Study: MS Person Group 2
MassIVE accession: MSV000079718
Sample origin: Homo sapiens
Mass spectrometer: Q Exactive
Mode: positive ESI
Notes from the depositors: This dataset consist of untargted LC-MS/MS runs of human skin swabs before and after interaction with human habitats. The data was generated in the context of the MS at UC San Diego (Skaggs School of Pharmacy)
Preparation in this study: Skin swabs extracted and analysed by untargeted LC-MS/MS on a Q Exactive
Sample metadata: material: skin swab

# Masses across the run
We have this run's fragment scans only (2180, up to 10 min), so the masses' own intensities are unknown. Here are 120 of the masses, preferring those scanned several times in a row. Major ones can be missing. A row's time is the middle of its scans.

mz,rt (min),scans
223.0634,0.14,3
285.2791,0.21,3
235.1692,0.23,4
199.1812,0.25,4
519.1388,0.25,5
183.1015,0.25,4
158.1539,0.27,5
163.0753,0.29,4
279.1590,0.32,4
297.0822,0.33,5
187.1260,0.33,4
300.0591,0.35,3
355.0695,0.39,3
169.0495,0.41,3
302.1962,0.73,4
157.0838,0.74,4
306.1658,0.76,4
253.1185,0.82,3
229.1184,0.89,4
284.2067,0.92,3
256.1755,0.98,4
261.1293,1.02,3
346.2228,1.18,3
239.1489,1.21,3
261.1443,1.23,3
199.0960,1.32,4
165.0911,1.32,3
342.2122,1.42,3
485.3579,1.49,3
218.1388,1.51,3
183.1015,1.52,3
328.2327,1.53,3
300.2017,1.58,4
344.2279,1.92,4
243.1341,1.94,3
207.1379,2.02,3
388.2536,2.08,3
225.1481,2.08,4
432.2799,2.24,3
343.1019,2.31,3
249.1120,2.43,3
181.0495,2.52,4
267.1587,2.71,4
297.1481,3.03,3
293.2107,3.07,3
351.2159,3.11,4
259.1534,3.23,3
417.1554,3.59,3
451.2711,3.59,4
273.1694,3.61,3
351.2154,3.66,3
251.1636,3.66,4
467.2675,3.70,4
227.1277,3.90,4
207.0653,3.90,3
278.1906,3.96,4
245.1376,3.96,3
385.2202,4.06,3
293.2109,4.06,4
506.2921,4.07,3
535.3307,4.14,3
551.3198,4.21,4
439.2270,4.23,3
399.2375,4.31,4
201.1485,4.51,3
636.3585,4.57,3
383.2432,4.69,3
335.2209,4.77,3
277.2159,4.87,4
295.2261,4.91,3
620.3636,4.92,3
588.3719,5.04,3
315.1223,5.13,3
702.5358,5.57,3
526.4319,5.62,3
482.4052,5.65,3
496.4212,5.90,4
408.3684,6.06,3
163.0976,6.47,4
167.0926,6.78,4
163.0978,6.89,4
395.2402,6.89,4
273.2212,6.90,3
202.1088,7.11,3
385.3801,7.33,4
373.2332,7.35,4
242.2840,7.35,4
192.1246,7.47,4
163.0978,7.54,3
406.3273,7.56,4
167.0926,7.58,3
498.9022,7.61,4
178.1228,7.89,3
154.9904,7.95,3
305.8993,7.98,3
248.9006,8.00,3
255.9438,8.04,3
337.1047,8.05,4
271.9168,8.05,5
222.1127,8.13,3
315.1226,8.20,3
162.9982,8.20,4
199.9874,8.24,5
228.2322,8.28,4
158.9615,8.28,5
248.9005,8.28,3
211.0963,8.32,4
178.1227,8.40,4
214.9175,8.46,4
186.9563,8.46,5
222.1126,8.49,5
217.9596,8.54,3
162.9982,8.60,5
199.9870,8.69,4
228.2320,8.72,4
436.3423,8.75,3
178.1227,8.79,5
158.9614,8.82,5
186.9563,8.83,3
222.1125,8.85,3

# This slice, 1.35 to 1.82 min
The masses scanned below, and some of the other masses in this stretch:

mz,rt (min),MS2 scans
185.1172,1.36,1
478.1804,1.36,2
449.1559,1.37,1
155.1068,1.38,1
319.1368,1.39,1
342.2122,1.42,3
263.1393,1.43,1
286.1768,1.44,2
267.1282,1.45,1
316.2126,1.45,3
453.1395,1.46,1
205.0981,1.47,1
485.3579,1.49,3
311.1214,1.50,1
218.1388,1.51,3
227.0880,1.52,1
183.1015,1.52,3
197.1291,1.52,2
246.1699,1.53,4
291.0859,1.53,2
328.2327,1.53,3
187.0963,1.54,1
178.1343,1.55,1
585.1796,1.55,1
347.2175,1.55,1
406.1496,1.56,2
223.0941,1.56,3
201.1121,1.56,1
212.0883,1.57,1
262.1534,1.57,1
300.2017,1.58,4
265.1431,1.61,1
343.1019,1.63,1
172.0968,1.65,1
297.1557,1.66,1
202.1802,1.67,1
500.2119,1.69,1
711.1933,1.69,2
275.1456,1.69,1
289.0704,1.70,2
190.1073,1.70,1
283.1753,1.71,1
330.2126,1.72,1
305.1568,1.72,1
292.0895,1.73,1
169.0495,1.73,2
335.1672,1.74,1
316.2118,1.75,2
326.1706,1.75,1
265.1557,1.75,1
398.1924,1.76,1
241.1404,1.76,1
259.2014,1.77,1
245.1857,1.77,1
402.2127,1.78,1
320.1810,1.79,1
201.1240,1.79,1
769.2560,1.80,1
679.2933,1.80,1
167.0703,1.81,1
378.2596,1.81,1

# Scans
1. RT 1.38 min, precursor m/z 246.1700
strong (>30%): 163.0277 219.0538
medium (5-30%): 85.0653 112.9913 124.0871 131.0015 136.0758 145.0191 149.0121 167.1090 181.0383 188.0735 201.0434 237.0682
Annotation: Tentative composition C12H24NO4+. Some main peaks are unassigned, so the spectrum may be mixed.

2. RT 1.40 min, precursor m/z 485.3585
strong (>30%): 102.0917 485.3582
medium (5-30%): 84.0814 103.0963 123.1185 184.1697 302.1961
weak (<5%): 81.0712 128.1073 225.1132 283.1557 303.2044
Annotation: Likely CC1(C)CC(OC(=O)CCC(=O)OC2CC(C)(C)N(CCO)C(C)(C)C2)CC(C)(C)N1CCO (C26H48N2O6, [M+H]+). Confidence 0.72. Class: Piperidines.
Chance of each structure for C26H48N2O6 [M+H]+:
0.72 CC1(C)CC(OC(=O)CCC(=O)OC2CC(C)(C)N(CCO)C(C)(C)C2)CC(C)(C)N1CCO
0.04 CCON1C(C)(C)CC(OC(=O)CCC(=O)OC2CC(C)(C)N(OCC)C(C)(C)C2)CC1(C)C
0.24 none of these
Assigned peaks:
m/z 485.3582 C26H49N2O6+ (precursor)
m/z 302.1961 C15H28NO5+ (piece *OC(=O)CCC(=O)OC1CC(C)(C)N(CCO)C(C)(C)C1)
m/z 184.1697 C11H22NO+ (piece *C1CC(C)(C)N(CCO)C(C)(C)C1)
m/z 128.1073 C7H14NO+
m/z 102.0917 C5H12NO+
m/z 84.0814 C5H10N+ tetrahydropyridinium (piperidine type)

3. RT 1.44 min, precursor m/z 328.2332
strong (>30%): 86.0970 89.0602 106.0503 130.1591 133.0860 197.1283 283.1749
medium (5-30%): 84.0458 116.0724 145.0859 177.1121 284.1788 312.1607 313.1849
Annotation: Tentative composition C14H34NO7+. Confidence 0.88. Class: Organooxygen compounds. A better scan would help confirm this.
Assigned peaks:
m/z 283.1749 C12H27O7+
m/z 177.1121 C8H17O4+
m/z 145.0859 C7H13O3+
m/z 133.0860 C6H13O3+
m/z 89.0602 C4H9O2+

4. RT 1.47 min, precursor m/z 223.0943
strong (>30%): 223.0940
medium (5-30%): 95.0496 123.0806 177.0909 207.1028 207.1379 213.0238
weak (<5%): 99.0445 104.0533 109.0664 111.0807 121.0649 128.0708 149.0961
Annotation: By mass alone: 128.0708 C6H10NO2+, 123.0806 C8H11O+, 111.0807 C7H11O+, 99.0445 C5H7O2+, 95.0496 C6H7O+. No formula scored well. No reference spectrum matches.

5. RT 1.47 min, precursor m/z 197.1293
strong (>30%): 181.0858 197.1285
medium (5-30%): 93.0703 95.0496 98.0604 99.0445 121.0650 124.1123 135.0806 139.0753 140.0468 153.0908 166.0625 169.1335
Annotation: Tentative composition C10H17N2O2+.

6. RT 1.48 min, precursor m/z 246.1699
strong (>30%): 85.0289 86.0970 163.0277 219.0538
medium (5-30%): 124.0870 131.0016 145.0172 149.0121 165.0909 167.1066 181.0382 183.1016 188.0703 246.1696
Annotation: Tentative composition C12H24NO4+. Some main peaks are unassigned, so the spectrum may be mixed.

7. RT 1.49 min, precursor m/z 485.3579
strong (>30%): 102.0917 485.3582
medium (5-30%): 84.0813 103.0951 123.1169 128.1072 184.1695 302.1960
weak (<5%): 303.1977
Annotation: Likely CC1(C)CC(OC(=O)CCC(=O)OC2CC(C)(C)N(CCO)C(C)(C)C2)CC(C)(C)N1CCO (C26H48N2O6, [M+H]+). Confidence 0.72. Class: Piperidines.
Chance of each structure for C26H48N2O6 [M+H]+:
0.72 CC1(C)CC(OC(=O)CCC(=O)OC2CC(C)(C)N(CCO)C(C)(C)C2)CC(C)(C)N1CCO
0.04 CCON1C(C)(C)CC(OC(=O)CCC(=O)OC2CC(C)(C)N(OCC)C(C)(C)C2)CC1(C)C
0.24 none of these
Assigned peaks:
m/z 485.3582 C26H49N2O6+ (precursor)
m/z 302.1960 C15H28NO5+ (piece *OC(=O)CCC(=O)OC1CC(C)(C)N(CCO)C(C)(C)C1)
m/z 184.1695 C11H22NO+ (piece *C1CC(C)(C)N(CCO)C(C)(C)C1)
m/z 128.1072 C7H14NO+
m/z 123.1169 C9H15+
m/z 102.0917 C5H12NO+
m/z 84.0813 C5H10N+ tetrahydropyridinium (piperidine type)

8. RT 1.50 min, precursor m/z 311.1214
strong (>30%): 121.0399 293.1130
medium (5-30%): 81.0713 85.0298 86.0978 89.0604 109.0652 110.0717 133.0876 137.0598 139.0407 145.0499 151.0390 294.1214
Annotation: By mass alone: 109.0652 C7H9O+, 89.0604 C4H9O2+. No formula scored well. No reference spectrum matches.

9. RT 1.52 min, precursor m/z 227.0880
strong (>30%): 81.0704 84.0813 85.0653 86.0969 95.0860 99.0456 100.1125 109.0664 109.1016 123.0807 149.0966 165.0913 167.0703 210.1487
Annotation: By mass alone: 95.0860 C7H11+, 85.0653 C5H9O+, 81.0704 C6H9+. No formula scored well. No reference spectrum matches.

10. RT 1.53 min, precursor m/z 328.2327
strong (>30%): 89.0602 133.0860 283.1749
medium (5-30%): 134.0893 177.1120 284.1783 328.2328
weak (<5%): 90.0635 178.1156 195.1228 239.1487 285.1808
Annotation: [M+NH4]+ of C14H30O7; best candidate, uncertain: CCOCCOCCOCCOCCOCCOCCO. Confidence 0.62. Class: Organooxygen compounds.
Chance of each structure for C14H30O7 [M+NH4]+:
0.62 CCOCCOCCOCCOCCOCCOCCO
0.38 none of these
Assigned peaks:
m/z 328.2328 C14H34NO7+ (precursor)
m/z 283.1749 C12H27O7+
m/z 239.1487 C10H23O6+
m/z 195.1228 C8H19O5+
m/z 177.1120 C8H17O4+
m/z 133.0860 C6H13O3+
m/z 89.0602 C4H9O2+

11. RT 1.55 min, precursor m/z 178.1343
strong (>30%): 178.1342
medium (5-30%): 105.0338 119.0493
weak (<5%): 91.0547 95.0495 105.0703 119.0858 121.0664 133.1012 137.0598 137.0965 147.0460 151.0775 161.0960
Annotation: Tentative composition C10H16N3+. The call may need more than this one scan.

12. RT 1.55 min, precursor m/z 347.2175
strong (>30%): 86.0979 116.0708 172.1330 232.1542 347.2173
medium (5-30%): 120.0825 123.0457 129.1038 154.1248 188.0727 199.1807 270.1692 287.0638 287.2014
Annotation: By mass alone: 116.0708 C5H10NO2+. Formula candidates: C16H31N2O6+ 0.18. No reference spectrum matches.

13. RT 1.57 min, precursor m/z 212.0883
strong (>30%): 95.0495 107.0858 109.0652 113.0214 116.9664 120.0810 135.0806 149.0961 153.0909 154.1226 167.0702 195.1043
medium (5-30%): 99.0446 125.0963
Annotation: By mass alone: 149.0961 C10H13O+, 135.0806 C9H11O+, 99.0446 C5H7O2+. No formula scored well. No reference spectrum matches.

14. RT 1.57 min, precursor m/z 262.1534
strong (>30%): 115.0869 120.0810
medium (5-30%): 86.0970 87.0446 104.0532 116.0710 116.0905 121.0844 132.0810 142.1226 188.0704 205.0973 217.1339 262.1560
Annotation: Tentative composition C14H20N3O2+. Confidence 0.72.
Assigned peaks:
m/z 262.1560 C14H20N3O2+ (precursor)
m/z 217.1339 C13H17N2O+
m/z 205.0973 C11H13N2O2+
m/z 188.0704 C11H10NO2+
m/z 142.1226 C8H16NO+
m/z 132.0810 C9H10N+
m/z 120.0810 C8H10N+
m/z 116.0710 C5H10NO2+
m/z 115.0869 C5H11N2O+
m/z 87.0446 C4H7O2+
m/z 86.0970 C5H12N+

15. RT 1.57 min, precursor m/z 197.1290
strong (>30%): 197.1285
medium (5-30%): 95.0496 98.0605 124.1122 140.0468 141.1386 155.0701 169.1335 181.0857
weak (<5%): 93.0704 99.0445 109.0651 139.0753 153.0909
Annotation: Tentative composition C10H17N2O2+. Confidence 0.83.
Assigned peaks:
m/z 197.1285 C10H17N2O2+ (precursor)
m/z 169.1335 C9H17N2O+
m/z 153.0909 C9H13O2+
m/z 141.1386 C8H17N2+
m/z 139.0753 C8H11O2+
m/z 124.1122 C8H14N+
m/z 109.0651 C7H9O+
m/z 99.0445 C5H7O2+
m/z 98.0605 C5H8NO+
m/z 95.0496 C6H7O+
m/z 93.0704 C7H9+

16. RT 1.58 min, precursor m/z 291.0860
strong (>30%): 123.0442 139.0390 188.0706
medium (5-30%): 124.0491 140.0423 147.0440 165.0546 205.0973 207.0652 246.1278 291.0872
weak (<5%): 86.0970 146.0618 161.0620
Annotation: [M+H]+ of C15H14O6; best candidate, uncertain: epicatechin, Oc1cc(O)c2c(c1)OC(c1ccc(O)c(O)c1)C(O)C2. A better scan would help confirm this. Confidence 0.57.
Chance of each structure for C15H14O6 [M+H]+:
0.57 epicatechin, Oc1cc(O)c2c(c1)OC(c1ccc(O)c(O)c1)C(O)C2
0.03 Oc1cc(O)c(CC2OC2c2ccc(O)c(O)c2)c(O)c1
0.03 2-(2,3-dihydroxyphenyl)-3,4-dihydro-2H-chromene-3,5,7-triol, Oc1cc(O)c2c(c1)OC(c1cccc(O)c1O)C(O)C2
0.37 none of these
Assigned peaks:
m/z 291.0872 C15H15O6+ (precursor)
m/z 207.0652 C11H11O4+
m/z 165.0546 C9H9O3+
m/z 147.0440 C9H7O2+
m/z 139.0390 C7H7O3+
m/z 123.0442 C7H7O2+

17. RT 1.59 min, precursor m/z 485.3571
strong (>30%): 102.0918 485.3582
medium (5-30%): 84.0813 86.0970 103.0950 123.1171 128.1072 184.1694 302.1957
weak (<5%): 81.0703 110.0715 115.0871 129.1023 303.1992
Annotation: Likely CC1(C)CC(OC(=O)CCC(=O)OC2CC(C)(C)N(CCO)C(C)(C)C2)CC(C)(C)N1CCO (C26H48N2O6, [M+H]+). Confidence 0.72. Class: Piperidines.
Chance of each structure for C26H48N2O6 [M+H]+:
0.72 CC1(C)CC(OC(=O)CCC(=O)OC2CC(C)(C)N(CCO)C(C)(C)C2)CC(C)(C)N1CCO
0.04 CCON1C(C)(C)CC(OC(=O)CCC(=O)OC2CC(C)(C)N(OCC)C(C)(C)C2)CC1(C)C
0.24 none of these
Assigned peaks:
m/z 485.3582 C26H49N2O6+ (precursor)
m/z 302.1957 C15H28NO5+ (piece *OC(=O)CCC(=O)OC1CC(C)(C)N(CCO)C(C)(C)C1)
m/z 184.1694 C11H22NO+ (piece *C1CC(C)(C)N(CCO)C(C)(C)C1)
m/z 128.1072 C7H14NO+
m/z 123.1171 C9H15+
m/z 102.0918 C5H12NO+
m/z 86.0970 C5H12N+
m/z 84.0813 C5H10N+ tetrahydropyridinium (piperidine type)

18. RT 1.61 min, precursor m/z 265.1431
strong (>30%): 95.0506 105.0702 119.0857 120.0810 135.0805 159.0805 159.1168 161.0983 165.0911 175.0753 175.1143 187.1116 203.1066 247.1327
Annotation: Losses from the precursor: H2O to 247.1327, C6H10O4 to 119.0857. By mass alone: 159.1168 C12H15+, 135.0805 C9H11O+, 120.0810 C8H10N+, 119.0857 C9H11+, 105.0702 C8H9+. Possible markers: 120.0810 (phenylalanine immonium). No formula scored well. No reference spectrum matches.

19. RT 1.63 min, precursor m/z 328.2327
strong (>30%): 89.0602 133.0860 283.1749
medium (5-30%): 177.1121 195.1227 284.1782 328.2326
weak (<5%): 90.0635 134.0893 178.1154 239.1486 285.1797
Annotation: [M+NH4]+ of C14H30O7; best candidate, uncertain: CCOCCOCCOCCOCCOCCOCCO. Confidence 0.62. Class: Organooxygen compounds.
Chance of each structure for C14H30O7 [M+NH4]+:
0.62 CCOCCOCCOCCOCCOCCOCCO
0.38 none of these
Assigned peaks:
m/z 328.2326 C14H34NO7+ (precursor)
m/z 283.1749 C12H27O7+
m/z 239.1486 C10H23O6+
m/z 195.1227 C8H19O5+
m/z 177.1121 C8H17O4+
m/z 133.0860 C6H13O3+
m/z 89.0602 C4H9O2+

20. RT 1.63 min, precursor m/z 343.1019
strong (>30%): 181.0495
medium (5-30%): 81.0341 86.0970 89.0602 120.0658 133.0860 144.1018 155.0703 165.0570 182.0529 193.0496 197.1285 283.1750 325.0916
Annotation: Losses from the precursor: C6H10O5 to 181.0495. By mass alone: 155.0703 C8H11O3+, 133.0860 C6H13O3+, 120.0658 C4H10NO3+, 89.0602 C4H9O2+, 86.0970 C5H12N+, 81.0341 C5H5O+. No formula scored well. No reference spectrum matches.

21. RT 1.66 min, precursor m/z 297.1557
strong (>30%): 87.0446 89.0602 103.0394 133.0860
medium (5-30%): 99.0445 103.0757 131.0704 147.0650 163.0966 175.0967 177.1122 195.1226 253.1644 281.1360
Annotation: Likely magnesium adduct ion: MgC17H23NO2+. Confidence 0.78.

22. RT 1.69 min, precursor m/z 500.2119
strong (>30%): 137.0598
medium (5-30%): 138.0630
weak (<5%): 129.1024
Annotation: Likely formula C23H30O11 ([M+NH4]+, ion C23H34NO11+). Confidence 0.99.
Chance of each structure for C23H30O11 [M+NH4]+:
0.12 Hovetrichoside A, COc1cc(C(CO)C(OC2OC(CO)C(O)C(O)C2O)c2ccc(O)c(OC)c2)ccc1O
0.11 COc1cc(C(CO)C(O)c2ccc(OC3OC(CO)C(O)C(O)C3O)c(OC)c2)ccc1O
0.77 none of these
Assigned peaks:
m/z 137.0598 C8H9O2+

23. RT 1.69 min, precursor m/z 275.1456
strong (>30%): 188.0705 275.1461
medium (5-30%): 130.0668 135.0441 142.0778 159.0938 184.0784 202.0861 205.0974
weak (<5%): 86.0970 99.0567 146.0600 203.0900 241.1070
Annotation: No formula scored well. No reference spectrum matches.

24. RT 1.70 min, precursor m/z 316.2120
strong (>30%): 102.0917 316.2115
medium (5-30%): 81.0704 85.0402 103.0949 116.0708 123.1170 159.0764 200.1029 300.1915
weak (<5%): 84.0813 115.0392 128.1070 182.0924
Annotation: Likely formula C16H29NO5 ([M+H]+, ion C16H30NO5+). Confidence 0.84.
Chance of each structure for C16H29NO5 [M+H]+:
0.13 COC(=O)CCC(=O)OCCN1C(C)(C)CC(O)CC1(C)C
0.87 none of these
Assigned peaks:
m/z 316.2115 C16H30NO5+ (precursor)
m/z 123.1170 C9H15+
m/z 116.0708 C5H10NO2+
m/z 115.0392 C5H7O3+
m/z 102.0917 C5H12NO+
m/z 84.0813 C5H10N+
m/z 81.0704 C6H9+

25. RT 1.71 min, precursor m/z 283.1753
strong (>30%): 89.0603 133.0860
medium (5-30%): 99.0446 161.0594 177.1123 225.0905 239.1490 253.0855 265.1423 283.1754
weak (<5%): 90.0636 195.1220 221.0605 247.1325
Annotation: Formula C12H26O7, ion [M+H]+. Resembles Hexaethylene glycol (OCCOCCOCCOCCOCCOCCO) but not peak for peak; possibly an isomer. Compound class: Organic oxygen compounds > Organooxygen compounds.
Assigned peaks:
m/z 283.1754 C12H27O7+ (precursor)
m/z 239.1490 C10H23O6+
m/z 195.1220 C8H19O5+
m/z 177.1123 C8H17O4+
m/z 133.0860 C6H13O3+
m/z 89.0603 C4H9O2+

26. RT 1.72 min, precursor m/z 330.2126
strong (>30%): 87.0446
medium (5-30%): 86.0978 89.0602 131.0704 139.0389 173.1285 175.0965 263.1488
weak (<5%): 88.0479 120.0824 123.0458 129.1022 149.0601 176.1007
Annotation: By mass alone: 89.0602 C4H9O2+, 87.0446 C4H7O2+. No formula scored well. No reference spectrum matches.

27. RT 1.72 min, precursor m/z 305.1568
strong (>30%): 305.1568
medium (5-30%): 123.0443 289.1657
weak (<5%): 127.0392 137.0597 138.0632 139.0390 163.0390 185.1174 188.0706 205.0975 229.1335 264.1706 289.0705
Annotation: Comes out with scan 25, and together they fit one molecule, C12H26O7, as [M+H]+ there and [M+Na]+ here. The ion is then C12H26NaO7+.

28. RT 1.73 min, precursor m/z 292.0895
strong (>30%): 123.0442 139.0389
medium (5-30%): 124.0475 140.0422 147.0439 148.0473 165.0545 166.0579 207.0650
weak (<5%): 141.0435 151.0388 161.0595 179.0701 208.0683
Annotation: Likely epicatechin, Oc1cc(O)c2c(c1)OC(c1ccc(O)c(O)c1)C(O)C2 (C15H14O6, [M+H]+). Confidence 0.76. Class: Flavonoids. What was isolated is the M+1 isotope of that ion.

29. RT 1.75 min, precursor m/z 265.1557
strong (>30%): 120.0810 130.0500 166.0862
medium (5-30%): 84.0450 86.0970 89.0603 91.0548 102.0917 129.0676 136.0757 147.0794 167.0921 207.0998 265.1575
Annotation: Likely formula C14H20N2O3 ([M+H]+, ion C14H21N2O3+). Confidence 0.72.
Assigned peaks:
m/z 265.1575 C14H21N2O3+ (precursor)
m/z 166.0862 C9H12NO2+
m/z 136.0757 C8H10NO+
m/z 130.0500 C5H8NO3+
m/z 120.0810 C8H10N+
m/z 102.0917 C5H12NO+
m/z 91.0548 C7H7+
m/z 86.0970 C5H12N+
m/z 84.0450 C4H6NO+

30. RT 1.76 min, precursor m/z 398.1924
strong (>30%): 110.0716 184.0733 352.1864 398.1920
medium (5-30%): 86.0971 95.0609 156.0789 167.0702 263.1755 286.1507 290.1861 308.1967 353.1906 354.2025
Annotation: Losses from the precursor: CO2 to 354.2025, CH2O2 to 352.1864. Formula candidates: C18H28N3O7+ 0.70. Top candidate: [M+H]+ of C18H27N3O7. Assuming C18H28N3O7+: assigned ions: 354.2025 C17H28N3O5+, 352.1864 C17H26N3O5+, 308.1967 C16H26N3O3+, 290.1861 C16H24N3O2+, 263.1755 C15H23N2O2+, 167.0702 C9H11O3+, 110.0716 C5H8N3+, 95.0609 C5H7N2+, 86.0971 C5H12N+. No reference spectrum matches.

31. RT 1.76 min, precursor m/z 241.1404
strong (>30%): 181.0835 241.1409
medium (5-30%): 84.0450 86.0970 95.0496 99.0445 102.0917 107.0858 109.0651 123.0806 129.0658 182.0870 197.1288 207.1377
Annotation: By mass alone: 102.0917 C5H12NO+. No formula scored well. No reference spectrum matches.

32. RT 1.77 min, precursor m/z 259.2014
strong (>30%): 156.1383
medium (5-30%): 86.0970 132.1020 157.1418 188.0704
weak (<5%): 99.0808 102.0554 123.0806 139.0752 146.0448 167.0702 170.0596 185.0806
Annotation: Tentative composition C13H27N2O3+. Confidence 0.54.
Chance of each structure for C13H26N2O3 [M+H]+:
0.44 2-[3-(hexanoylamino)propyl-dimethylazaniumyl]acetate, CCCCCC(=O)NCCC[N+](C)(C)CC(=O)[O-]
0.56 none of these
Assigned peaks:
m/z 156.1383 C9H18NO+
m/z 132.1020 C6H14NO2+
m/z 86.0970 C5H12N+

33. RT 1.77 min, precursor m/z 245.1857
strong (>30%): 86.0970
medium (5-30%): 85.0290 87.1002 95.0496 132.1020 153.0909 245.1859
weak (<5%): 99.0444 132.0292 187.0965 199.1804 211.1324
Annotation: Tentatively Leucylleucine, CC(C)CC(N)C(=O)NC(CC(C)C)C(=O)O or a related isomer (C12H24N2O3, [M+H]+). Confidence 0.55. Class: Carboxylic acids and derivatives.
Assigned peaks:
m/z 245.1859 C12H25N2O3+ (precursor)
m/z 153.0909 C9H13O2+
m/z 132.1020 C6H14NO2+
m/z 95.0496 C6H7O+
m/z 86.0970 C5H12N+
m/z 85.0290 C4H5O2+

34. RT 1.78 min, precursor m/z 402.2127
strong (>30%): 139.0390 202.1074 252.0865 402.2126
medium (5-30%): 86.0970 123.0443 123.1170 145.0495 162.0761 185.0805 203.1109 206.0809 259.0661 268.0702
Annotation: Likely formula C19H31NO8 ([M+H]+, ion C19H32NO8+). Confidence 0.89.
Chance of each structure for C19H31NO8 [M+H]+:
0.21 CC1(C)CC(OC(=O)CCC(=O)O)CC(C)(C)N1CCOC(=O)CCC(=O)O (in silico)
0.79 none of these
Assigned peaks:
m/z 402.2126 C19H32NO8+ (precursor)
m/z 206.0809 C11H12NO3+
m/z 202.1074 C9H16NO4+
m/z 185.0805 C9H13O4+
m/z 162.0761 C6H12NO4+
m/z 145.0495 C6H9O4+
m/z 139.0390 C7H7O3+
m/z 123.1170 C9H15+
m/z 123.0443 C7H7O2+
m/z 86.0970 C5H12N+

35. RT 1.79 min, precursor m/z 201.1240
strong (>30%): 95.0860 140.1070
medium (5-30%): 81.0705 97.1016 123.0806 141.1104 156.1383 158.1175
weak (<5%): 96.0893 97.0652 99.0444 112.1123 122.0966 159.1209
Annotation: Tentative composition C9H17N2O3+. The call may need more than this one scan. Confidence 0.70.
Assigned peaks:
m/z 158.1175 C8H16NO2+
m/z 140.1070 C8H14NO+
m/z 123.0806 C8H11O+
m/z 122.0966 C8H12N+
m/z 97.1016 C7H13+
m/z 95.0860 C7H11+
m/z 81.0705 C6H9+

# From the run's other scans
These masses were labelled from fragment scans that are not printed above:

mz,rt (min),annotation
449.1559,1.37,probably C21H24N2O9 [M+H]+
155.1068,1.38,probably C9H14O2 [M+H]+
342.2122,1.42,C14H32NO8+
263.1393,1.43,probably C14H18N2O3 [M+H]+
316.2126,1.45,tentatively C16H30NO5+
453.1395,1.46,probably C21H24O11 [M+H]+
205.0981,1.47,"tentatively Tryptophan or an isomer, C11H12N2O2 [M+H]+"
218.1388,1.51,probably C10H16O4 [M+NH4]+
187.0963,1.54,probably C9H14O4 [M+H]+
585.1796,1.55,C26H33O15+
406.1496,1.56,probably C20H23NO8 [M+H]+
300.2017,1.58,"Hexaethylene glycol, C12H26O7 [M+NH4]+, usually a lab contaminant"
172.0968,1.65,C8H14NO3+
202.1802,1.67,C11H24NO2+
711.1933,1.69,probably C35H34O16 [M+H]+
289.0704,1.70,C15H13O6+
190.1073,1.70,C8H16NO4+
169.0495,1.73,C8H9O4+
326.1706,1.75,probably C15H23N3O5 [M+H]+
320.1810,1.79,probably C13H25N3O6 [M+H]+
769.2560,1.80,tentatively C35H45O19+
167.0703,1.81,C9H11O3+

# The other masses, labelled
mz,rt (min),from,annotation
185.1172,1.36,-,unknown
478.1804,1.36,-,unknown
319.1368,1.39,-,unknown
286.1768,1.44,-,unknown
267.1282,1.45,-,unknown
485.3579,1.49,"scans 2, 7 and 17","likely CC1(C)CC(OC(=O)CCC(=O)OC2CC(C)(C)N(CCO)C(C)(C)C2)CC(C)(C)N1CCO, C26H48N2O6 [M+H]+, usually a lab contaminant"
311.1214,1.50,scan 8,unknown
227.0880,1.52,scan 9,unknown
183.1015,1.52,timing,probably [M+H-H2O]+ of the molecule that gives 218.1388 (C10H16O4)
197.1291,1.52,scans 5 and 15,tentatively C10H17N2O2+
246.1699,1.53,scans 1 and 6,tentatively C12H24NO4+ (the spectrum may be mixed)
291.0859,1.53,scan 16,"tentatively epicatechin, C15H14O6 [M+H]+"
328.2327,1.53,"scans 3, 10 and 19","tentatively CCOCCOCCOCCOCCOCCOCCO, C14H30O7 [M+NH4]+, usually a lab contaminant"
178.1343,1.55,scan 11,tentatively C10H16N3+
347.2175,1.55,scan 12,unknown
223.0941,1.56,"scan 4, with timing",probably [M+Na]+ of the molecule that gives 218.1388 (C10H16O4)
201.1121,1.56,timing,probably [M+H]+ of the molecule that gives 218.1388 (C10H16O4)
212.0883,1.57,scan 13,unknown
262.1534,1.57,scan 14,tentatively C14H20N3O2+
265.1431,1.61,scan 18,unknown
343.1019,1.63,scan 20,unknown
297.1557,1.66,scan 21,probably a magnesium adduct ion
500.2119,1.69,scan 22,probably C23H30O11 [M+NH4]+
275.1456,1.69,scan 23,unknown
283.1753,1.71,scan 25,"tentatively Hexaethylene glycol or an isomer, C12H26O7 [M+H]+, usually a lab contaminant"
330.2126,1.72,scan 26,unknown
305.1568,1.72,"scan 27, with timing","probably [M+Na]+ of the molecule that gives 283.1753 (tentatively Hexaethylene glycol or an isomer), usually a lab contaminant"
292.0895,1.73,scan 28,perhaps an isotope peak of C15H15O6+
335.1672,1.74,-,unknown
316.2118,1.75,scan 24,probably C16H29NO5 [M+H]+
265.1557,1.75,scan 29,probably C14H20N2O3 [M+H]+
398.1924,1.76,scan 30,unknown
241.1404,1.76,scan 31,unknown
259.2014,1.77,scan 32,tentatively C13H27N2O3+
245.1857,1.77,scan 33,"tentatively Leucylleucine or an isomer, C12H24N2O3 [M+H]+"
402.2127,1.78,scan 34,probably C19H31NO8 [M+H]+
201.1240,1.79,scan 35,tentatively C9H17N2O3+
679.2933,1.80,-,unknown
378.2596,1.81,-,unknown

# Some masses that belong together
- At 1.51 min, 4 masses probably come from one molecule, C10H16O4: 218.1388 [M+NH4]+, 201.1121 [M+H]+, 223.0941 [M+Na]+ and 183.1015 [M+H-H2O]+.
- At 1.71 min, 2 masses probably come from one molecule, tentatively Hexaethylene glycol or an isomer (C12H26O7), usually a lab contaminant: 283.1753 [M+H]+ and 305.1568 [M+Na]+.